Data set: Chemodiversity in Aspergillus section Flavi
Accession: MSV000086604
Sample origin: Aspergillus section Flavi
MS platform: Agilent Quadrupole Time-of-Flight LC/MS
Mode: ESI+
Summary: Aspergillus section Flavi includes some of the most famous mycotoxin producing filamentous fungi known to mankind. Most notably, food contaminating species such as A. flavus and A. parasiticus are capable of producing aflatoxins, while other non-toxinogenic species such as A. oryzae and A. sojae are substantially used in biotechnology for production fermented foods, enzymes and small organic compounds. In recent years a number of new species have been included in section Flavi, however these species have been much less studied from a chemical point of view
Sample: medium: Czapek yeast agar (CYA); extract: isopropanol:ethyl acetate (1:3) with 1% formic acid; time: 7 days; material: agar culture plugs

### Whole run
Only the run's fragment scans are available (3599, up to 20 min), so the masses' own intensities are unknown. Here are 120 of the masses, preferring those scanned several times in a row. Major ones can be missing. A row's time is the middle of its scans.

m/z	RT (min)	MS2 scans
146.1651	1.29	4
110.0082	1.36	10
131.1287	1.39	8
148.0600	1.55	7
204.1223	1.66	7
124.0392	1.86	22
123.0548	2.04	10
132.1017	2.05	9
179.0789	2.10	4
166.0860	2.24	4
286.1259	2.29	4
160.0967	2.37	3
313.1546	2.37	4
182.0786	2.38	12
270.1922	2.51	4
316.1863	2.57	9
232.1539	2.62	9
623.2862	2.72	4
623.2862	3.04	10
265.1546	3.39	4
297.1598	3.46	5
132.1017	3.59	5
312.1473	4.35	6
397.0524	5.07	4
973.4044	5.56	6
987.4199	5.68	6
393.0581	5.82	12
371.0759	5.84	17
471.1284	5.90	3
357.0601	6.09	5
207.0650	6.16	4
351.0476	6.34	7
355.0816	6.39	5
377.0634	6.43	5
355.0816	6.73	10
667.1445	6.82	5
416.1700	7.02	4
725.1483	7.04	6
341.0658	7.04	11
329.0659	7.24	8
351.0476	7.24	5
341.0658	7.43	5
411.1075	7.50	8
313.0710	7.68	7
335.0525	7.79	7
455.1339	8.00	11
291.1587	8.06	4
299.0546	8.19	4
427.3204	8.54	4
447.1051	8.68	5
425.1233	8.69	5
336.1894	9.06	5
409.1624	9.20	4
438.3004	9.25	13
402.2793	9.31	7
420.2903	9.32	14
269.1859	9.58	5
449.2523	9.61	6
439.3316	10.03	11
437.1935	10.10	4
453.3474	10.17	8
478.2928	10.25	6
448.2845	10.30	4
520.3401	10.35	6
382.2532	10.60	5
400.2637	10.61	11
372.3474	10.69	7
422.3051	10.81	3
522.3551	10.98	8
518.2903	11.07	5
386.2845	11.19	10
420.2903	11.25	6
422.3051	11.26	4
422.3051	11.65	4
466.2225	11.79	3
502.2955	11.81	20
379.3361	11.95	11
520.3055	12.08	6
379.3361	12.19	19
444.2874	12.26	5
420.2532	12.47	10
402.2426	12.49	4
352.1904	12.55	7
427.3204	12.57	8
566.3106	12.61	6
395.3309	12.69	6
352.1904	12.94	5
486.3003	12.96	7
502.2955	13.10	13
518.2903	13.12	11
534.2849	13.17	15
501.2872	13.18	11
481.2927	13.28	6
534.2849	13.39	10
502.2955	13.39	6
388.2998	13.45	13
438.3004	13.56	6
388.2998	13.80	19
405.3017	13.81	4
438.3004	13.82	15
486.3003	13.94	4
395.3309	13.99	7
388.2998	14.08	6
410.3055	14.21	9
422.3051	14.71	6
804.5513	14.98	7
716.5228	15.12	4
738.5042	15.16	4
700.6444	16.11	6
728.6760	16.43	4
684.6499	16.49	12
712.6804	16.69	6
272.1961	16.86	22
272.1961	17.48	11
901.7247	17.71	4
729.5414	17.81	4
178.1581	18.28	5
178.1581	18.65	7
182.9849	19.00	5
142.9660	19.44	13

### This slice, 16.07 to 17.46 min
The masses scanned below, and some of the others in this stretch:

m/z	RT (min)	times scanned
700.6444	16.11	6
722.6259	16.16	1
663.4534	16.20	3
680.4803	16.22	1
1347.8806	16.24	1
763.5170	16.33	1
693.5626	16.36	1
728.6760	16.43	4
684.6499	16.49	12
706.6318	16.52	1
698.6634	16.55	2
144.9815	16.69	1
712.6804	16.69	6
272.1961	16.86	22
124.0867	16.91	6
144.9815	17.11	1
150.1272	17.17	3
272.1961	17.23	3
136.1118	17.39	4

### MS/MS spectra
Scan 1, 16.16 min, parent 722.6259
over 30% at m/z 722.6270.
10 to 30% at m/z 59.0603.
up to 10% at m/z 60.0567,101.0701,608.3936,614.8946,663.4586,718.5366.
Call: Ion formula C42H85NNaO6+; adduct and structure open. This ion alone may not settle the call.

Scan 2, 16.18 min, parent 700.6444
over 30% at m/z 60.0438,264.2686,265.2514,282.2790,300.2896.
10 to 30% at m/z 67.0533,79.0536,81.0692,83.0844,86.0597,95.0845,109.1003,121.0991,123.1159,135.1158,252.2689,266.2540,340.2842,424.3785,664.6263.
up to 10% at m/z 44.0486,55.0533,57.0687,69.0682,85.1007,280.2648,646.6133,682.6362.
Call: Ion C42H86NO6+, likely [M+H]+ of C42H85NO6; structure open. (p = 0.88). Class: Sphingolipids.
Annotated peaks:
- 44.0486 = C2H6N+
- 55.0533 = C4H7+
- 60.0438 = C2H6NO+
- 67.0533 = C5H7+
- 79.0536 = C6H7+
- 81.0692 = C6H9+
- 83.0844 = C6H11+
- 85.1007 = C6H13+
- 86.0597 = C4H8NO+
- 95.0845 = C7H11+
- 109.1003 = C8H13+
- 123.1159 = C9H15+
- 135.1158 = C10H15+
- 252.2689 = C17H34N+
- 264.2686 = C18H34N+
- 265.2514 = C18H33O+
- 282.2790 = C18H36NO+
- 300.2896 = C18H38NO2+
- 340.2842 = C20H38NO3+
- 646.6133 = C42H80NO3+ (3 H2O lost)

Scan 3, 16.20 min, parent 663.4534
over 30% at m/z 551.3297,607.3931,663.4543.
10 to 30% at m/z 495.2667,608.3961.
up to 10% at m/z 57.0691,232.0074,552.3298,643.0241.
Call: Ion formula C42H64O4P+; adduct and structure open. This scan alone may not settle the call.

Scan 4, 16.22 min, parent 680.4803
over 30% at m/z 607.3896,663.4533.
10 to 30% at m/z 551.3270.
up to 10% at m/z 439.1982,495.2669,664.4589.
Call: Best ion formula, uncertain: C42H67NO4P+. This ion alone may not settle the call. (p = 0.81).
Annotated peaks:
- 551.3270 = C34H48O4P+
- 607.3896 = C38H56O4P+ (C4H11N lost)
- 663.4533 = C42H64O4P+ (NH3 lost)

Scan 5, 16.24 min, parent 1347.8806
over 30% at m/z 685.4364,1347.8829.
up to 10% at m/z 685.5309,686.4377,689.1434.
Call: Ion formula C84H126NaO8P2+; adduct and structure open. This ion alone may not settle the call.

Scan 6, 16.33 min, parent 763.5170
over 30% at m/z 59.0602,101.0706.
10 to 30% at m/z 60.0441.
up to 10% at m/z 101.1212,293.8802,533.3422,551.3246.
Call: By mass alone: 101.0706 C4H9N2O+, 60.0441 C2H6NO+, 59.0602 C2H7N2+.

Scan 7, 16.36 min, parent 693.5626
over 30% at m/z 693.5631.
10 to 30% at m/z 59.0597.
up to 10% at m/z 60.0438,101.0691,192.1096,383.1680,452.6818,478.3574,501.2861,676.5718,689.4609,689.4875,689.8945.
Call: By mass alone: 60.0438 C2H6NO+, 59.0597 C2H7N2+.

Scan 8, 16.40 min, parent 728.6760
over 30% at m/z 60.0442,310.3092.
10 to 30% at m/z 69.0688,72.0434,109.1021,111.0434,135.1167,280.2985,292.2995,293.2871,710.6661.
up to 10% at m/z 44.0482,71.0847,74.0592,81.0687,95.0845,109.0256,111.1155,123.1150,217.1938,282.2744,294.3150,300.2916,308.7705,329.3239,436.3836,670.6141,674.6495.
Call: Best ion formula, uncertain: C44H90NO6+. (p = 0.79). Class: Sphingolipids.
Annotated peaks:
- 60.0442 = C2H6NO+
- 69.0688 = C5H9+
- 71.0847 = C5H11+
- 72.0434 = C3H6NO+
- 74.0592 = C3H8NO+
- 95.0845 = C7H11+
- 111.0434 = C6H7O2+
- 135.1167 = C10H15+
- 217.1938 = C16H25+
- 280.2985 = C19H38N+
- 292.2995 = C20H38N+
- 294.3150 = C20H40N+
- 310.3092 = C20H40NO+
- 710.6661 = C44H88NO5+ (H2O lost)

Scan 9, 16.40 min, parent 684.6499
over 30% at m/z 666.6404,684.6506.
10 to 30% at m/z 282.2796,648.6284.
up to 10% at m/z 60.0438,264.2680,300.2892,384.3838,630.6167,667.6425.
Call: Ion formula C42H86NO5+; adduct and structure open. (p = 1.00). Class: Sphingolipids.
Annotated peaks:
- 60.0438 = C2H6NO+
- 282.2796 = C18H36NO+
- 300.2892 = C18H38NO2+
- 648.6284 = C42H82NO3+ (2 H2O lost)
- 666.6404 = C42H84NO4+ (H2O lost)
- 684.6506 = C42H86NO5+ (precursor)

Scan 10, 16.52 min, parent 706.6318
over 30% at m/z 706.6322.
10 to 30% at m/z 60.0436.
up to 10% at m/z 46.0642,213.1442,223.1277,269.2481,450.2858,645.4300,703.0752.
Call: Tentatively the lipid Cer 42:0;O4 (C42H85NO5, [M+Na]+). This ion alone may not settle the call. (p = 0.68).
Annotated peaks:
- 46.0642 = C2H8N+
- 60.0436 = C2H6NO+
- 269.2481 = C17H33O2+
- 706.6322 = C42H85NNaO5+ (precursor)

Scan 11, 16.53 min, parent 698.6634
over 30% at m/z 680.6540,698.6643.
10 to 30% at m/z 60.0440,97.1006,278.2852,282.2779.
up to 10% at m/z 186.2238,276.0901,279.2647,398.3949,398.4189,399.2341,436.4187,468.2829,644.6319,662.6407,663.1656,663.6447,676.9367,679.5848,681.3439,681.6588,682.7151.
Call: Ion C43H88NO5+, likely [M+H]+ of C43H87NO5; structure open. (p = 0.97). Class: Sphingolipids.
Annotated peaks:
- 60.0440 = C2H6NO+
- 97.1006 = C7H13+
- 282.2779 = C18H36NO+
- 680.6540 = C43H86NO4+ (H2O lost)
- 698.6643 = C43H88NO5+ (precursor)

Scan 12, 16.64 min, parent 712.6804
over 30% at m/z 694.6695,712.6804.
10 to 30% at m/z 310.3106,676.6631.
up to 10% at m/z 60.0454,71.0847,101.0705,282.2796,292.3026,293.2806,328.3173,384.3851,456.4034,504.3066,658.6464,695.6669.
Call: Ion C44H90NO5+, likely [M+H]+ of C44H89NO5; structure open. (p = 0.97).
Annotated peaks:
- 71.0847 = C5H11+
- 310.3106 = C20H40NO+
- 694.6695 = C44H88NO4+ (H2O lost)
- 712.6804 = C44H90NO5+ (precursor)

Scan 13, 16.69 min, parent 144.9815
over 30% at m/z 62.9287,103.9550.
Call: Best ion formula, uncertain: C2H7ClO3P+. This scan alone may not settle the call. Some main peaks are unassigned, so the spectrum may be mixed.

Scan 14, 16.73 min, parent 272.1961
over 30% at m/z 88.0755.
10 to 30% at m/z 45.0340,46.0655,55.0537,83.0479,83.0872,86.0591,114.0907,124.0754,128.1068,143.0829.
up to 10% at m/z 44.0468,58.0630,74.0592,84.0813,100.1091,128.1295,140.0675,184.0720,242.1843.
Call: Best ion formula, uncertain: C13H26N3O3+. This scan alone may not settle the call. (p = 0.66).
Annotated peaks:
- 45.0340 = C2H5O+
- 46.0655 = C2H8N+
- 55.0537 = C4H7+
- 74.0592 = C3H8NO+
- 84.0813 = C5H10N+
- 86.0591 = C4H8NO+
- 88.0755 = C4H10NO+
- 114.0907 = C6H12NO+
- 124.0754 = C7H10NO+
- 128.1068 = C7H14NO+

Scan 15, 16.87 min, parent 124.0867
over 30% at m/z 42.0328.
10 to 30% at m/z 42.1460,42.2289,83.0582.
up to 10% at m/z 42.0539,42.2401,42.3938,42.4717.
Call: Ion C6H10N3+, likely [M+H]+ of C6H9N3; structure open. (p = 0.76).
Structure candidates for C6H9N3 [M+H]+, most likely first:
- 3,3'-Iminobispropanenitrile, N#CCCNCCC#N 0.48
- 2,5-dimethylpyrimidin-4-amine, Cc1ncc(C)c(N)n1 0.14
- other 0.38
Annotated peaks:
- 42.0328 = C2H4N+ (C4H6N2 lost)

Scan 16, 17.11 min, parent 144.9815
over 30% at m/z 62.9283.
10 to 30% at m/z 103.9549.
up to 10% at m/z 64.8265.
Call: Best ion formula, uncertain: C2H7ClO3P+. This scan alone may not settle the call. Some main peaks are unassigned, so the spectrum may be mixed.

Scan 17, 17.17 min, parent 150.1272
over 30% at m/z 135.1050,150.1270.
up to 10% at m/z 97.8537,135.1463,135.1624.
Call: Best ion formula, uncertain: C10H16N+.

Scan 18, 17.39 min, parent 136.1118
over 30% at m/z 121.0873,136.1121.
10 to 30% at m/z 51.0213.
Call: Ion formula C9H14N+; adduct and structure open.

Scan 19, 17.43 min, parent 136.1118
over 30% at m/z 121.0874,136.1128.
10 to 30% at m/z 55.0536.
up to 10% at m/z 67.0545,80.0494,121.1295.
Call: Ion formula C9H14N+; adduct and structure open. This scan alone may not settle the call. (p = 0.98).
Annotated peaks:
- 55.0536 = C4H7+ (C5H7N lost)
- 67.0545 = C5H7+ (C4H7N lost)
- 80.0494 = C5H6N+ (C4H8 lost)
- 121.0874 = C8H11N+•
- 136.1128 = C9H14N+ (precursor)

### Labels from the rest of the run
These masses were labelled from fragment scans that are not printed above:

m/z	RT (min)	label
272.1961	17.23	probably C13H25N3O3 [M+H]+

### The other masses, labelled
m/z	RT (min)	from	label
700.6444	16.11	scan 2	probably C42H85NO6 [M+H]+
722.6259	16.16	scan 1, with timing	probably [M+Na]+ of the molecule that gives 700.6444 (C42H85NO6)
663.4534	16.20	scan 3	probably C42H64O4P+
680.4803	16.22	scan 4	tentatively C42H67NO4P+
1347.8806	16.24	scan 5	probably C84H126NaO8P2+
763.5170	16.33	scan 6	unlabelled
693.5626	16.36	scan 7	unlabelled
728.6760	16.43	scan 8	tentatively C44H90NO6+
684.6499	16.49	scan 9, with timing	probably [M+H]+ of the molecule that gives 706.6318 (tentatively Cer 42:0;O4)
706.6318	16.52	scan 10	tentatively Cer 42:0;O4, C42H85NO5 [M+Na]+
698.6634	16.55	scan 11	probably C43H87NO5 [M+H]+
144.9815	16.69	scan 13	tentatively C2H7ClO3P+ (the spectrum may be mixed)
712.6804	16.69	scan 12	probably C44H89NO5 [M+H]+
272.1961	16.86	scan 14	tentatively C13H26N3O3+
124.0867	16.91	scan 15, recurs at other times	probably C6H9N3 [M+H]+ (perhaps background, or a peak's tail)
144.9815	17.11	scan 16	tentatively C2H7ClO3P+ (the spectrum may be mixed)
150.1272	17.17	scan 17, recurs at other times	tentatively C10H16N+ (perhaps background, or a peak's tail)
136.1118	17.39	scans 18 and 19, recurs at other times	probably C9H14N+ (perhaps background, or a peak's tail)

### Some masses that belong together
- At 16.11 min, 2 masses probably come from one molecule, C42H85NO6: 700.6444 [M+H]+ and 722.6259 [M+Na]+.
- At 16.52 min, 2 masses probably come from one molecule, tentatively Cer 42:0;O4 (C42H85NO5): 706.6318 [M+Na]+ and 684.6499 [M+H]+.